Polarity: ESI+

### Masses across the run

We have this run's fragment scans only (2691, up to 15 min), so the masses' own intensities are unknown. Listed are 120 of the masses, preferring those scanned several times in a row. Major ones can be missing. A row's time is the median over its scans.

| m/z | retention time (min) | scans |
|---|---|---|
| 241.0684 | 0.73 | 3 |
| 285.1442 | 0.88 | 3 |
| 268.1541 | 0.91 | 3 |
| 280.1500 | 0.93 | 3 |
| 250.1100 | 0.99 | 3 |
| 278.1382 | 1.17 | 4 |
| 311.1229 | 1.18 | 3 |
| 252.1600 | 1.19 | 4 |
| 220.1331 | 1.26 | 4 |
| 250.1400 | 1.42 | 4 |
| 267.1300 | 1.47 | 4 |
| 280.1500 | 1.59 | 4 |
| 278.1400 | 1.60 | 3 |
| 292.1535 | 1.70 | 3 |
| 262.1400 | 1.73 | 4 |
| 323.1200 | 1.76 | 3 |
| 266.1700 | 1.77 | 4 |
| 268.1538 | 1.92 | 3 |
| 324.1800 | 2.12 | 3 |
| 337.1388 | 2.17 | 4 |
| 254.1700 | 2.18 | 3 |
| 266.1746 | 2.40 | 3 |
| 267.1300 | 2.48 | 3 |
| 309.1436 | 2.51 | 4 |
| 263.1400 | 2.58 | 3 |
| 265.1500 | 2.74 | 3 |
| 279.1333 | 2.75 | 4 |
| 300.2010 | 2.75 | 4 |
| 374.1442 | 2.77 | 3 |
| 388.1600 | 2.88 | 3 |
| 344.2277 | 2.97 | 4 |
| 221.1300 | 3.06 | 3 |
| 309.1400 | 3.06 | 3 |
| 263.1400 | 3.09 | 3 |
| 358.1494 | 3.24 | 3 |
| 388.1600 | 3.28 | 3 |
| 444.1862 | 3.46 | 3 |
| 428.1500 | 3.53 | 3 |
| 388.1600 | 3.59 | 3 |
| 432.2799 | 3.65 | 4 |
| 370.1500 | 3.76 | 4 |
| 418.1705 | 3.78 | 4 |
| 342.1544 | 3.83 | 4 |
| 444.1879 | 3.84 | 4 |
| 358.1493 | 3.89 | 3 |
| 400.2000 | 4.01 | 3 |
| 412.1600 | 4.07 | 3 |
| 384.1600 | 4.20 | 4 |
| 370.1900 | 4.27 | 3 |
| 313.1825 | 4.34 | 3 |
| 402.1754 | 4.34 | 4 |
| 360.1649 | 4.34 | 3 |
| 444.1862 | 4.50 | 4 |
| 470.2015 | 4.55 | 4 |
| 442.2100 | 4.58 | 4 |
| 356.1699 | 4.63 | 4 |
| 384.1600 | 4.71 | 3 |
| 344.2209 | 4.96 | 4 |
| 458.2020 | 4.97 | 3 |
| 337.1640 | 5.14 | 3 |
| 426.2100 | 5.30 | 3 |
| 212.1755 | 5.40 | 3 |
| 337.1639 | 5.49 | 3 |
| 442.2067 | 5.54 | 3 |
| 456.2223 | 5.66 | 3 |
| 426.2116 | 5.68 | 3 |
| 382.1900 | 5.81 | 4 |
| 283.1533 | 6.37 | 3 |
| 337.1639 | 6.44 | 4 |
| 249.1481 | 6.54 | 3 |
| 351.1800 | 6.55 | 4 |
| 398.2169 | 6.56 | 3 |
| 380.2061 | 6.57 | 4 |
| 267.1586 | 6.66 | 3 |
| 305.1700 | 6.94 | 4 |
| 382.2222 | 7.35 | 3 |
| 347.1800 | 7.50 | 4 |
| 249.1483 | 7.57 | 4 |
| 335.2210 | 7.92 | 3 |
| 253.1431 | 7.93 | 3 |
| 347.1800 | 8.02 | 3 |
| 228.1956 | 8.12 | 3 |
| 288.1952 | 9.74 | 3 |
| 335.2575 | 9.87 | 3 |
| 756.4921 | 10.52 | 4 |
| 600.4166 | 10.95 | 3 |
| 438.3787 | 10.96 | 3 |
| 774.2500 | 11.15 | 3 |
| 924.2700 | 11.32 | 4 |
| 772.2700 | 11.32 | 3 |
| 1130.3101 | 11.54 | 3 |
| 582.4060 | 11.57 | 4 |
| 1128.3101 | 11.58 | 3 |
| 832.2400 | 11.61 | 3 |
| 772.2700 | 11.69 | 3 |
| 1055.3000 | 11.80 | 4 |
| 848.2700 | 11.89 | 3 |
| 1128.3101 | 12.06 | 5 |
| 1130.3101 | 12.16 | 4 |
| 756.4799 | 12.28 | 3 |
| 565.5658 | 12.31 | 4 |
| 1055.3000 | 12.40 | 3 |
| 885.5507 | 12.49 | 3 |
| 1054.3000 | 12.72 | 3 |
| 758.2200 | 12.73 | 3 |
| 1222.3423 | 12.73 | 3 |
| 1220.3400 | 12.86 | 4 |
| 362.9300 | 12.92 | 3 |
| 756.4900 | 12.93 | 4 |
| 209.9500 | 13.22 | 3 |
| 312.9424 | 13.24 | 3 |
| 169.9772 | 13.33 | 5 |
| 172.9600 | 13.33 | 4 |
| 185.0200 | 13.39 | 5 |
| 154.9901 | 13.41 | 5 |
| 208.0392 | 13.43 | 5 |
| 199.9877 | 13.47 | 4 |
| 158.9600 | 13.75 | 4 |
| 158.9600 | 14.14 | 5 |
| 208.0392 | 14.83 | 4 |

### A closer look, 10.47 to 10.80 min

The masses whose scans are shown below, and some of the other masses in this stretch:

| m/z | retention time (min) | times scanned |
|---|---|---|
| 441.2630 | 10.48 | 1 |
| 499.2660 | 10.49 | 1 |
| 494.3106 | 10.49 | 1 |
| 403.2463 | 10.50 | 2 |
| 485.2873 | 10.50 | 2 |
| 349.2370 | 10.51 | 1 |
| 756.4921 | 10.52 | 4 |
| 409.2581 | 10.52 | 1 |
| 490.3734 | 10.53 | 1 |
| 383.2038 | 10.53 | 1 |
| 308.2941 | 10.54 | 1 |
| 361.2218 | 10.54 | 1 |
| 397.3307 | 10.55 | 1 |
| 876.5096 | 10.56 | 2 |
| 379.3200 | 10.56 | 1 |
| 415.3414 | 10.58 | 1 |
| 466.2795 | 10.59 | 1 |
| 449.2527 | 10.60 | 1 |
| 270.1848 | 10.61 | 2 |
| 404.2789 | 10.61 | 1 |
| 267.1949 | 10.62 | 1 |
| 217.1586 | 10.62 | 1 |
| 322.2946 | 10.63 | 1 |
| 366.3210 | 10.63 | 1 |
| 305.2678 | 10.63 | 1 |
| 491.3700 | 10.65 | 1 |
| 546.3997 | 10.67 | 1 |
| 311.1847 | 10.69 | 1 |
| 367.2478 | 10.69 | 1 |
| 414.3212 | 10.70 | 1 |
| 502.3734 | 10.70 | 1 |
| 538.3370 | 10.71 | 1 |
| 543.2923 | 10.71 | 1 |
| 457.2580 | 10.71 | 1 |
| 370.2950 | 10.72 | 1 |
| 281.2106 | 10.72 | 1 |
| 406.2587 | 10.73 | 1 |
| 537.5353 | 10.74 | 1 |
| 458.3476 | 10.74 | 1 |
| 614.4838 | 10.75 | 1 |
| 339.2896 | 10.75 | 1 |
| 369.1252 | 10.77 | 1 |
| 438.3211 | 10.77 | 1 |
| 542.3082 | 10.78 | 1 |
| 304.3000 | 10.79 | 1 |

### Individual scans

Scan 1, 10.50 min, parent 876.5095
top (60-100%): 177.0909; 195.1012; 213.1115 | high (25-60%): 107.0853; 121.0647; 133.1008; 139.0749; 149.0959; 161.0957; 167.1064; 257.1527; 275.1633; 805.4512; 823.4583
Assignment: Tentatively CC1=CC(C)CC2(C)CCC(O2)C23CCC(C)(CC(O2)C2OC(C)(CC2=O)C2OC4(CCCC(O4)C(C)C(=O)OC4CC(C5(O)OCCC(C)C5O)OC4C=C1)CCC2O)O3 or a related isomer (C47H70O14, [M+NH4]+).
Peak assignments:
m/z 107.0853 C8H11+
m/z 121.0647 C8H9O+
m/z 139.0749 C8H11O2+
m/z 149.0959 C10H13O+
m/z 161.0957 C11H13O+
m/z 167.1064 C10H15O2+
m/z 177.0909 C11H13O2+
m/z 195.1012 C11H15O3+
m/z 213.1115 C11H17O4+
m/z 257.1527 C17H21O2+
m/z 275.1633 C17H23O3+
m/z 805.4512 C47H65O11+

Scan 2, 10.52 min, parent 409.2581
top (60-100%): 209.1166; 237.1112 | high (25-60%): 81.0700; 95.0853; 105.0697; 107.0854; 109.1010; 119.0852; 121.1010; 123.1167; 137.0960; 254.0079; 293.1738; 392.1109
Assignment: Likely formula C23H36O6 ([M+H]+, ion C23H37O6+).
Peak assignments:
m/z 81.0700 C6H9+
m/z 95.0853 C7H11+
m/z 105.0697 C8H9+
m/z 107.0854 C8H11+
m/z 109.1010 C8H13+
m/z 119.0852 C9H11+
m/z 123.1167 C9H15+
m/z 137.0960 C9H13O+
m/z 209.1166 C12H17O3+
m/z 237.1112 C13H17O4+ (C10H20O2 lost)
m/z 293.1738 C17H25O4+ (C6H12O2 lost)

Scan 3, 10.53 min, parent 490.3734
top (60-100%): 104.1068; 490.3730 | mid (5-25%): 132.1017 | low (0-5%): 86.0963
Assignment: [M+H]+ of C26H51NO7; probably LDGCC 16:0, CCCCCCCCCCCCCCCC(=O)OCC(O)COC(OCC[N+](C)(C)C)C(=O)[O-] or a near isomer.
Peak assignments:
m/z 104.1068 C5H14NO+
m/z 132.1017 C6H14NO2+
m/z 490.3730 C26H52NO7+ (precursor)

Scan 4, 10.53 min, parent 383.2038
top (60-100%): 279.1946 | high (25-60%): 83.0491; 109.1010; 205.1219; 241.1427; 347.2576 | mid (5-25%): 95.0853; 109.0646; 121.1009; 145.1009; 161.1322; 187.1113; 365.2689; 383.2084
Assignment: Tentatively Tributyl citrate, CCCCOC(=O)CC(O)(CC(=O)OCCCC)C(=O)OCCCC or a related isomer (C18H32O7, [M+Na]+). This ion alone may not settle the call.
Peak assignments:
m/z 83.0491 C5H7O+
m/z 95.0853 C7H11+
m/z 109.0646 C7H9O+
m/z 109.1010 C8H13+
m/z 161.1322 C12H17+
m/z 187.1113 C13H15O+
m/z 205.1219 C13H17O2+
m/z 241.1427 C13H21O4+ (C5H11NaO3 lost)
m/z 279.1946 C17H27O3+

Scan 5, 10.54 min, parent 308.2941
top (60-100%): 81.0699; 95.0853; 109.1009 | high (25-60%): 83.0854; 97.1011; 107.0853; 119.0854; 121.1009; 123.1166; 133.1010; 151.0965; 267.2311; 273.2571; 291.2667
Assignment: Likely formula C20H37NO ([M+H]+, ion C20H38NO+).
Peak assignments:
m/z 81.0699 C6H9+
m/z 83.0854 C6H11+
m/z 95.0853 C7H11+
m/z 97.1011 C7H13+
m/z 107.0853 C8H11+
m/z 109.1009 C8H13+ (C12H25NO lost)
m/z 119.0854 C9H11+
m/z 123.1166 C9H15+ (C11H23NO lost)
m/z 273.2571 C20H33+ (H2O + NH3 lost)
m/z 291.2667 C20H35O+ (NH3 lost)

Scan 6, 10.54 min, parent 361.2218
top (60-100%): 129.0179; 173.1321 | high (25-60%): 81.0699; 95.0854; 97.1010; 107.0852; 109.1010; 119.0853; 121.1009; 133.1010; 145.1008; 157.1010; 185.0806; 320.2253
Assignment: Elutes with scan 4, and the two masses fit one molecule, C18H32O7, as [M+Na]+ there and [M+H]+ here. Tentatively Tributyl citrate, CCCCOC(=O)CC(O)(CC(=O)OCCCC)C(=O)OCCCC or a related isomer (C18H32O7, [M+H]+). A better scan would help confirm this.
Peak assignments:
m/z 81.0699 C6H9+
m/z 95.0854 C7H11+
m/z 97.1010 C7H13+
m/z 107.0852 C8H11+
m/z 109.1010 C8H13+
m/z 119.0853 C9H11+
m/z 129.0179 C5H5O4+
m/z 157.1010 C12H13+
m/z 173.1321 C13H17+
m/z 185.0806 C9H13O4+ (C9H20O3 lost)

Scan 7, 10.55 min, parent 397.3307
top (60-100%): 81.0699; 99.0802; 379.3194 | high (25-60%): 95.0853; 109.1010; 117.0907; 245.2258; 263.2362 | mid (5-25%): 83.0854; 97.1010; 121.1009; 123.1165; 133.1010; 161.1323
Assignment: Probably MG 21:2, C24H44O4, as [M+H]+.
Peak assignments:
m/z 81.0699 C6H9+
m/z 83.0854 C6H11+
m/z 95.0853 C7H11+
m/z 97.1010 C7H13+
m/z 99.0802 C6H11O+
m/z 109.1010 C8H13+
m/z 117.0907 C6H13O2+
m/z 123.1165 C9H15+
m/z 161.1323 C12H17+
m/z 263.2362 C18H31O+ (C6H14O3 lost)
m/z 379.3194 C24H43O3+ (H2O lost)

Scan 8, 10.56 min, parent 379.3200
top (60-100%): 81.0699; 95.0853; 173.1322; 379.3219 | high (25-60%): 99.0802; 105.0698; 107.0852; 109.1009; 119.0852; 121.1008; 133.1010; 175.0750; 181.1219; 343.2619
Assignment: Comes out with scan 7, and the two masses fit one molecule, C24H44O4, as [M+H]+ there and [M+H-H2O]+ here. That would make the ion C24H43O3+.
Peak assignments:
m/z 81.0699 C6H9+
m/z 95.0853 C7H11+
m/z 99.0802 C6H11O+
m/z 105.0698 C8H9+
m/z 107.0852 C8H11+
m/z 109.1009 C8H13+
m/z 119.0852 C9H11+
m/z 173.1322 C13H17+
m/z 181.1219 C11H17O2+ (C13H26O lost)
m/z 379.3219 C24H43O3+ (precursor)

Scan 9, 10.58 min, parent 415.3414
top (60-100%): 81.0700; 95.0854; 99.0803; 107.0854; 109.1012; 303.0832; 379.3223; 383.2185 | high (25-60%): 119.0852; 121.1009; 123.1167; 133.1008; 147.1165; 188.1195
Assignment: Likely formula C24H46O5 ([M+H]+, ion C24H47O5+). Likely class: Fatty Acyls. A better scan would help confirm this.
Ranked candidates for C24H46O5 [M+H]+:
36% 2,2-bis(hydroxymethyl)butyl (Z)-12-hydroxyoctadec-9-enoate, CCCCCCC(O)CC=CCCCCCCCC(=O)OCC(CC)(CO)CO
64% none of these
Peak assignments:
m/z 81.0700 C6H9+
m/z 95.0854 C7H11+
m/z 99.0803 C6H11O+
m/z 107.0854 C8H11+
m/z 109.1012 C8H13+
m/z 119.0852 C9H11+
m/z 123.1167 C9H15+
m/z 147.1165 C11H15+
m/z 188.1195 C13H16O+•

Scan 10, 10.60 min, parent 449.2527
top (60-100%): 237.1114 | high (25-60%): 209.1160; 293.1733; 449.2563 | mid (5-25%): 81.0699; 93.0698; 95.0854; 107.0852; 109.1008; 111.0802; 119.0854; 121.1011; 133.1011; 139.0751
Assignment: The ion is C25H37O7+.
Peak assignments:
m/z 81.0699 C6H9+
m/z 93.0698 C7H9+
m/z 95.0854 C7H11+
m/z 107.0852 C8H11+
m/z 109.1008 C8H13+
m/z 111.0802 C7H11O+
m/z 119.0854 C9H11+
m/z 139.0751 C8H11O2+
m/z 209.1160 C12H17O3+
m/z 237.1114 C13H17O4+
m/z 293.1733 C17H25O4+ (C8H12O3 lost)
m/z 449.2563 C25H37O7+ (precursor)

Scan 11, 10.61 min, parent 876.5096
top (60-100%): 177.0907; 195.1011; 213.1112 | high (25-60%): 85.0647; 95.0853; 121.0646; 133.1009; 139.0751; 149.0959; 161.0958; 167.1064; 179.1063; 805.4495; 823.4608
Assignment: Tentatively CC1=CC(C)CC2(C)CCC(O2)C23CCC(C)(CC(O2)C2OC(C)(CC2=O)C2OC4(CCCC(O4)C(C)C(=O)OC4CC(C5(O)OCCC(C)C5O)OC4C=C1)CCC2O)O3 or a related isomer (C47H70O14, [M+NH4]+).
Peak assignments:
m/z 85.0647 C5H9O+
m/z 95.0853 C7H11+
m/z 121.0646 C8H9O+
m/z 139.0751 C8H11O2+
m/z 149.0959 C10H13O+
m/z 161.0958 C11H13O+
m/z 167.1064 C10H15O2+
m/z 177.0907 C11H13O2+
m/z 179.1063 C11H15O2+
m/z 195.1011 C11H15O3+
m/z 213.1112 C11H17O4+
m/z 805.4495 C47H65O11+
m/z 823.4608 C47H67O12+ (2 H2O + NH3 lost)

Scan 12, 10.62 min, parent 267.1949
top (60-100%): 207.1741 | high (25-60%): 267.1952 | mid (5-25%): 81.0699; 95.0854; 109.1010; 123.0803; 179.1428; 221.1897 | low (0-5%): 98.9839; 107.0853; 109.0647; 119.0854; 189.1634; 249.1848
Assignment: Likely formula C16H26O3 ([M+H]+, ion C16H27O3+).
Ranked candidates for C16H26O3 [M+H]+:
13% CCCCCCCc1oc(CCC(=O)O)c(C)c1C (in silico)
3% CCCCCCc1oc(CCCC(=O)O)c(C)c1C (in silico)
84% none of these
Peak assignments:
m/z 81.0699 C6H9+ (C10H18O3 lost)
m/z 95.0854 C7H11+ (C9H16O3 lost)
m/z 109.1010 C8H13+ (C8H14O3 lost)
m/z 119.0854 C9H11+ (C7H16O3 lost)
m/z 123.0803 C8H11O+ (C8H16O2 lost)
m/z 179.1428 C12H19O+ (C4H8O2 lost)
m/z 207.1741 C14H23O+ (C2H4O2 lost)
m/z 221.1897 C15H25O+ (CH2O2 lost)
m/z 249.1848 C16H25O2+ (H2O lost)
m/z 267.1952 C16H27O3+ (precursor)

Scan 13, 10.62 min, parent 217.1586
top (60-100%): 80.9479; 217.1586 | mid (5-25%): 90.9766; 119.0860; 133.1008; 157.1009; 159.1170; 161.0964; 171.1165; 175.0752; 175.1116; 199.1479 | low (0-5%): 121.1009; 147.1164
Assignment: The ion is C15H21O+.

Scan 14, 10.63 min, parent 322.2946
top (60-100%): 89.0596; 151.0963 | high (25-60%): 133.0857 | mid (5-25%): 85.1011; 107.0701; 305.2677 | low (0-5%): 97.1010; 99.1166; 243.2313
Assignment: Tentatively 2-[2-(2-undecoxyethoxy)ethoxy]ethanol, CCCCCCCCCCCOCCOCCOCCO or a related isomer (C17H36O4, [M+NH4]+). Likely class: Organooxygen compounds.
Peak assignments:
m/z 85.1011 C6H13+
m/z 107.0701 C4H11O3+
m/z 151.0963 C6H15O4+ (C11H25N lost)
m/z 305.2677 C17H37O4+ (NH3 lost)

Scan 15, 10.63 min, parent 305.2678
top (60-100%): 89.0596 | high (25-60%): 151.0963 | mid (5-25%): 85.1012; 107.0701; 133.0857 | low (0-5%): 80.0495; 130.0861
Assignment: Appears at about the same time as scan 14, and the two masses fit one molecule, C17H36O4, as [M+NH4]+ there and [M+H]+ here. [M+H]+ of C17H36O4; probably 2-[2-(2-undecoxyethoxy)ethoxy]ethanol, CCCCCCCCCCCOCCOCCOCCO or a near isomer. Likely class: Organooxygen compounds.
Peak assignments:
m/z 85.1012 C6H13+
m/z 107.0701 C4H11O3+ (C13H26O lost)
m/z 151.0963 C6H15O4+ (C11H22 lost)

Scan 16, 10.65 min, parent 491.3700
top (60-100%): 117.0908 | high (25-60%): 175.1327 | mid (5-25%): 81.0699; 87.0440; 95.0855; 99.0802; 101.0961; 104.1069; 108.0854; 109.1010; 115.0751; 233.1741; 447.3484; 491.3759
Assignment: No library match. Formula: undetermined. By mass alone: 117.0908 C6H13O2+, 115.0751 C6H11O2+, 109.1010 C8H13+, 104.1069 C5H14NO+, 101.0961 C6H13O+, 99.0802 C6H11O+, 95.0855 C7H11+, 87.0440 C4H7O2+, 81.0699 C6H9+.

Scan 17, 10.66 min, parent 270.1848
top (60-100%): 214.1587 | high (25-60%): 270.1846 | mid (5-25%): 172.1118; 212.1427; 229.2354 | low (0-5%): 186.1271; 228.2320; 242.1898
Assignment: Likely formula C18H23NO ([M+H]+, ion C18H24NO+). Likely class: Indoles and derivatives.
Peak assignments:
m/z 172.1118 C12H14N+ (C6H10O lost)
m/z 212.1427 C15H18N+ (C3H6O lost)
m/z 214.1587 C15H20N+ (C3H4O lost)
m/z 270.1846 C18H24NO+ (precursor)

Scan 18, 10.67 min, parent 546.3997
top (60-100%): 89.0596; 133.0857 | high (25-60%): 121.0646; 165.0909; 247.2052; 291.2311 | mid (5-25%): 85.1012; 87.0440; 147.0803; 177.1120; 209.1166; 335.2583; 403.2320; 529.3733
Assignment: Tentatively CCCCCCCCCc1ccc(OCCOCCOCCOCCOCCOCCOCCO)cc1 or a related isomer (C29H52O8, [M+NH4]+). Likely class: Benzene and substituted derivatives.
Ranked candidates for C29H52O8 [M+NH4]+:
22% CCCCCCCCCc1ccc(OCCOCCOCCOCCOCCOCCOCCO)cc1
18% CCCCCCC(C)(C)c1ccc(OCCOCCOCCOCCOCCOCCOCCO)cc1
60% none of these
Peak assignments:
m/z 85.1012 C6H13+
m/z 87.0440 C4H7O2+
m/z 121.0646 C8H9O+
m/z 147.0803 C10H11O+
m/z 165.0909 C10H13O2+
m/z 209.1166 C12H17O3+
m/z 247.2052 C17H27O+
m/z 291.2311 C19H31O2+
m/z 403.2320 C20H35O8+ (C9H21N lost)
m/z 529.3733 C29H53O8+ (NH3 lost)

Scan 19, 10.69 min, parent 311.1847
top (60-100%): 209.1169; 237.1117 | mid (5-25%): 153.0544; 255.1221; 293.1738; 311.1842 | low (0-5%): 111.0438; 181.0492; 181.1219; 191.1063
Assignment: Best ion formula, uncertain: C17H27O5+.
Peak assignments:
m/z 111.0438 C6H7O2+
m/z 153.0544 C8H9O3+ (C9H18O2 lost)
m/z 181.0492 C9H9O4+ (C8H18O lost)
m/z 191.1063 C12H15O2+ (C5H12O3 lost)
m/z 209.1169 C12H17O3+ (C5H10O2 lost)
m/z 237.1117 C13H17O4+ (C4H10O lost)
m/z 255.1221 C13H19O5+ (C4H8 lost)
m/z 293.1738 C17H25O4+ (H2O lost)
m/z 311.1842 C17H27O5+ (precursor)

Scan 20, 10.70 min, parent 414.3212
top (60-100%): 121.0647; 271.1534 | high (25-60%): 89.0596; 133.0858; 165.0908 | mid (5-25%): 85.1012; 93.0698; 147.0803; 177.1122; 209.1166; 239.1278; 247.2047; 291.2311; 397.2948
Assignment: Likely formula C23H40O5 ([M+NH4]+, ion C23H44NO5+).
Peak assignments:
m/z 85.1012 C6H13+
m/z 93.0698 C7H9+
m/z 121.0647 C8H9O+
m/z 147.0803 C10H11O+
m/z 165.0908 C10H13O2+
m/z 209.1166 C12H17O3+
m/z 271.1534 C14H23O5+ (C9H21N lost)
m/z 397.2948 C23H41O5+ (NH3 lost)

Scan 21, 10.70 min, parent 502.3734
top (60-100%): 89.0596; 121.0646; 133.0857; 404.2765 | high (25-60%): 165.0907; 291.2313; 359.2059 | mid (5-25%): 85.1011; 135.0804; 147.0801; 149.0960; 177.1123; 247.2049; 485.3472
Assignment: The ion is C27H52NO7+. Likely class: Benzene and substituted derivatives.
Peak assignments:
m/z 85.1011 C6H13+
m/z 121.0646 C8H9O+
m/z 135.0804 C9H11O+
m/z 147.0801 C10H11O+
m/z 149.0960 C10H13O+
m/z 165.0907 C10H13O2+
m/z 247.2049 C17H27O+
m/z 359.2059 C18H31O7+ (C9H21N lost)
m/z 485.3472 C27H49O7+ (NH3 lost)

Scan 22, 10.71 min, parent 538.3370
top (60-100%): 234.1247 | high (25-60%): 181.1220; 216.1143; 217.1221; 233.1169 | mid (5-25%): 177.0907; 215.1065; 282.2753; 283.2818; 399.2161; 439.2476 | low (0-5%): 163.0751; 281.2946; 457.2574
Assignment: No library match. Tentative formulas, best first: C29H48NO8+ 0.55. If C29H48NO8+: peaks explained: 439.2476 C27H35O5+, 233.1169 C14H17O3+, 217.1221 C14H17O2+, 215.1065 C14H15O2+, 181.1220 C11H17O2+, 177.0907 C11H13O2+.

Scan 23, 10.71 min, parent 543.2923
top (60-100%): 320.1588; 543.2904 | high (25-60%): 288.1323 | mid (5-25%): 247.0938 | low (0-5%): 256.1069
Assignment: Best ion formula, uncertain: C26H48KO9+. This ion alone may not settle the call.

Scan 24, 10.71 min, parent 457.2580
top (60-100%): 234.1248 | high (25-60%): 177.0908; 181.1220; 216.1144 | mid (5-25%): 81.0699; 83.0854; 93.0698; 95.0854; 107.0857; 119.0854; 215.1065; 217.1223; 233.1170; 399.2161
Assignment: Best ion formula, uncertain: C27H37O6+.
Peak assignments:
m/z 81.0699 C6H9+
m/z 83.0854 C6H11+
m/z 93.0698 C7H9+
m/z 95.0854 C7H11+
m/z 107.0857 C8H11+
m/z 119.0854 C9H11+
m/z 177.0908 C11H13O2+
m/z 181.1220 C11H17O2+
m/z 215.1065 C14H15O2+
m/z 216.1144 C14H16O2+•
m/z 217.1223 C14H17O2+
m/z 233.1170 C14H17O3+
m/z 234.1248 C14H18O3+•
m/z 399.2161 C24H31O5+ (C3H6O lost)

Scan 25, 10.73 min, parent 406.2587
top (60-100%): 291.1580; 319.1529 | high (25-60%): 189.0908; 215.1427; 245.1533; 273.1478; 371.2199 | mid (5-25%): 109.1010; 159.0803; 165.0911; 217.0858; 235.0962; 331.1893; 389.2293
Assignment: The ion is C23H36NO5+.
Peak assignments:
m/z 109.1010 C8H13+
m/z 159.0803 C11H11O+
m/z 165.0911 C10H13O2+
m/z 189.0908 C12H13O2+
m/z 215.1427 C15H19O+ (C8H17NO4 lost)
m/z 217.0858 C13H13O3+ (C10H23NO2 lost)
m/z 235.0962 C13H15O4+ (C10H21NO lost)
m/z 245.1533 C16H21O2+ (C7H15NO3 lost)
m/z 273.1478 C17H21O3+ (C6H15NO2 lost)
m/z 291.1580 C17H23O4+ (C6H13NO lost)
m/z 319.1529 C18H23O5+ (C5H13N lost)
m/z 331.1893 C20H27O4+ (C3H9NO lost)
m/z 371.2199 C23H31O4+ (H2O + NH3 lost)

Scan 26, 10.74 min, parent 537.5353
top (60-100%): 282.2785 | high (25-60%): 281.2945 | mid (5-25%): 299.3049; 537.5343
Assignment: [M+H]+ of C34H68N2O2; probably N-[2-(hexadecanoylamino)ethyl]hexadecanamide, CCCCCCCCCCCCCCCC(=O)NCCNC(=O)CCCCCCCCCCCCCCC or a near isomer. Likely class: Fatty Acyls.
Peak assignments:
m/z 281.2945 C18H37N2+
m/z 282.2785 C18H36NO+
m/z 299.3049 C18H39N2O+
m/z 537.5343 C34H69N2O2+ (precursor)

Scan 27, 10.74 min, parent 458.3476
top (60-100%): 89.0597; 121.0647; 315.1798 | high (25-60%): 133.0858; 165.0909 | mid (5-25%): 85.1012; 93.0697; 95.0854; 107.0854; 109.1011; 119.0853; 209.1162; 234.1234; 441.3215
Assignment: The ion is C25H48NO6+. Likely class: Benzene and substituted derivatives.
Peak assignments:
m/z 85.1012 C6H13+
m/z 93.0697 C7H9+
m/z 95.0854 C7H11+
m/z 107.0854 C8H11+
m/z 109.1011 C8H13+
m/z 119.0853 C9H11+
m/z 121.0647 C8H9O+
m/z 165.0909 C10H13O2+
m/z 209.1162 C12H17O3+
m/z 315.1798 C16H27O6+ (C9H21N lost)
m/z 441.3215 C25H45O6+ (NH3 lost)

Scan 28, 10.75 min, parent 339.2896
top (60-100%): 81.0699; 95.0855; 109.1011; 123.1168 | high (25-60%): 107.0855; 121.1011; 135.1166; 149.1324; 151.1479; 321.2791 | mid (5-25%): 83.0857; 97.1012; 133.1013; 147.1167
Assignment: The ion is C21H39O3+.
Peak assignments:
m/z 81.0699 C6H9+
m/z 83.0857 C6H11+
m/z 95.0855 C7H11+
m/z 97.1012 C7H13+
m/z 107.0855 C8H11+
m/z 109.1011 C8H13+
m/z 123.1168 C9H15+
m/z 135.1166 C10H15+
m/z 147.1167 C11H15+
m/z 149.1324 C11H17+ (C10H22O3 lost)
m/z 151.1479 C11H19+ (C10H20O3 lost)
m/z 321.2791 C21H37O2+ (H2O lost)

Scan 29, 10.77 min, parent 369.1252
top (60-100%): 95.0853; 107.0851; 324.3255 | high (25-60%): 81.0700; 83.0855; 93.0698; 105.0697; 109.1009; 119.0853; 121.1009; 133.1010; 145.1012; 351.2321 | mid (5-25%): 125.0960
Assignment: Best ion formula, uncertain: C21H22O4P+. A better scan would help confirm this.
Ranked candidates for C21H21O4P [M+H]+:
26% Tri-o-tolyl phosphate, Cc1ccccc1OP(=O)(Oc1ccccc1C)Oc1ccccc1C
21% Tris(4-methylphenyl) phosphate, Cc1ccc(OP(=O)(Oc2ccc(C)cc2)Oc2ccc(C)cc2)cc1
7% Tri-m-Tolyl Phosphate, Cc1cccc(OP(=O)(Oc2cccc(C)c2)Oc2cccc(C)c2)c1
46% none of these
Peak assignments:
m/z 81.0700 C6H9+
m/z 83.0855 C6H11+
m/z 93.0698 C7H9+
m/z 95.0853 C7H11+
m/z 105.0697 C8H9+
m/z 107.0851 C8H11+
m/z 109.1009 C8H13+
m/z 119.0853 C9H11+
m/z 125.0960 C8H13O+

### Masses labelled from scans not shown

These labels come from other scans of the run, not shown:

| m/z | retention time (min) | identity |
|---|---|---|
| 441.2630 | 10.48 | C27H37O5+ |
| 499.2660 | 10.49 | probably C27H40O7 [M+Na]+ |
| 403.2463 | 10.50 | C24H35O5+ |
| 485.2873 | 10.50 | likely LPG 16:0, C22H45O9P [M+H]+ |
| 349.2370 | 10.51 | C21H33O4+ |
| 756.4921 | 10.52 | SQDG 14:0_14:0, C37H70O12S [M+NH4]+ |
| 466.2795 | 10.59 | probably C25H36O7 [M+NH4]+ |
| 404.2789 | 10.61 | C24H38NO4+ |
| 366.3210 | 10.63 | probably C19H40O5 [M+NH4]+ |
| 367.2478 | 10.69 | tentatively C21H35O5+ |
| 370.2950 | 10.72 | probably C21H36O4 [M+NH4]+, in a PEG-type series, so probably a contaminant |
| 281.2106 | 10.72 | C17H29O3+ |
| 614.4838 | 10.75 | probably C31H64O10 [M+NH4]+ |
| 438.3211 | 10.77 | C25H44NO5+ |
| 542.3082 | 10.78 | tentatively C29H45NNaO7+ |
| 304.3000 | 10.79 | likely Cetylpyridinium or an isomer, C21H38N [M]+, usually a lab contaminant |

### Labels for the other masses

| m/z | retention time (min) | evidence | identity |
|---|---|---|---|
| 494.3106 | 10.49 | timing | probably [M+NH4]+ of the molecule that gives 499.2660 (C27H40O7) |
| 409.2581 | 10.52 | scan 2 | probably C23H36O6 [M+H]+ |
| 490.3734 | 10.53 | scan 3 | likely LDGCC 16:0 or an isomer, C26H51NO7 [M+H]+ |
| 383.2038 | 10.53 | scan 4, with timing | probably [M+Na]+ of the molecule that gives 361.2218 (tentatively Tributyl citrate or an isomer), usually a lab contaminant |
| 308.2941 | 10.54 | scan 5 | probably C20H37NO [M+H]+ |
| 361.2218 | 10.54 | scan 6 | tentatively Tributyl citrate or an isomer, C18H32O7 [M+H]+, usually a lab contaminant |
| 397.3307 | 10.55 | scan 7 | likely MG 21:2, C24H44O4 [M+H]+ |
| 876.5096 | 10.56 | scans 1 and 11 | tentatively CC1=CC(C)CC2(C)CCC(O2)C23CCC(C)(CC(O2)C2OC(C)(CC2=O)C2OC4(CCCC(O4)C(C)C(=O)OC4CC(C5(O)OCCC(C)C5O)OC4C=C1)CCC2O)O3 or an isomer, C47H70O14 [M+NH4]+ |
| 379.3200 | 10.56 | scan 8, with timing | probably [M+H-H2O]+ of the molecule that gives 397.3307 (likely MG 21:2) |
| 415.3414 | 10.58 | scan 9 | probably C24H46O5 [M+H]+ |
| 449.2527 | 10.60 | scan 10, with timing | probably [M+H]+ of the molecule that gives 466.2795 (C25H36O7) |
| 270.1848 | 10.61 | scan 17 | probably C18H23NO [M+H]+ |
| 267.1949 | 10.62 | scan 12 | probably C16H26O3 [M+H]+ |
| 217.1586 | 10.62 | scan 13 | probably C15H21O+ |
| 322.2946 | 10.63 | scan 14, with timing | probably [M+NH4]+ of the molecule that gives 305.2678 (likely 2-[2-(2-undecoxyethoxy)ethoxy]ethanol or an isomer), usually a lab contaminant |
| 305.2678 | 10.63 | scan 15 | likely 2-[2-(2-undecoxyethoxy)ethoxy]ethanol or an isomer, C17H36O4 [M+H]+, usually a lab contaminant |
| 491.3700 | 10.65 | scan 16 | not assigned |
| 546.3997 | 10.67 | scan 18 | tentatively CCCCCCCCCc1ccc(OCCOCCOCCOCCOCCOCCOCCO)cc1 or an isomer, C29H52O8 [M+NH4]+, usually a lab contaminant |
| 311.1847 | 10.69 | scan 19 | tentatively C17H27O5+ |
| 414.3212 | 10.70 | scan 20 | probably C23H40O5 [M+NH4]+, in a PEG-type series, so probably a contaminant |
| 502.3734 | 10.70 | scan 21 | C27H52NO7+, in a PEG-type series, so probably a contaminant |
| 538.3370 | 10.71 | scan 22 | not assigned |
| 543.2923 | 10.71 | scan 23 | tentatively C26H48KO9+ |
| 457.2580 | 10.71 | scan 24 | tentatively C27H37O6+ |
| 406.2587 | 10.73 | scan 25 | C23H36NO5+ |
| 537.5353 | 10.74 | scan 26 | likely N-[2-(hexadecanoylamino)ethyl]hexadecanamide or an isomer, C34H68N2O2 [M+H]+, usually a lab contaminant |
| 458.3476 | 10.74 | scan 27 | C25H48NO6+, in a PEG-type series, so probably a contaminant |
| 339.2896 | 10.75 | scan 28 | C21H39O3+ |
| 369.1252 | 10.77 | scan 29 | tentatively C21H22O4P+ |

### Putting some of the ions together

- At 10.49 min, 2 masses probably come from one molecule, C27H40O7: 499.2660 [M+Na]+ and 494.3106 [M+NH4]+.
- At 10.54 min, 2 masses probably come from one molecule, tentatively Tributyl citrate or an isomer (C18H32O7), usually a lab contaminant: 361.2218 [M+H]+ and 383.2038 [M+Na]+.
- At 10.55 min, 2 masses probably come from one molecule, likely MG 21:2 (C24H44O4): 397.3307 [M+H]+ and 379.3200 [M+H-H2O]+.
- At 10.59 min, 2 masses probably come from one molecule, C25H36O7: 466.2795 [M+NH4]+ and 449.2527 [M+H]+.
- At 10.63 min, 2 masses probably come from one molecule, likely 2-[2-(2-undecoxyethoxy)ethoxy]ethanol or an isomer (C17H36O4), usually a lab contaminant: 305.2678 [M+H]+ and 322.2946 [M+NH4]+.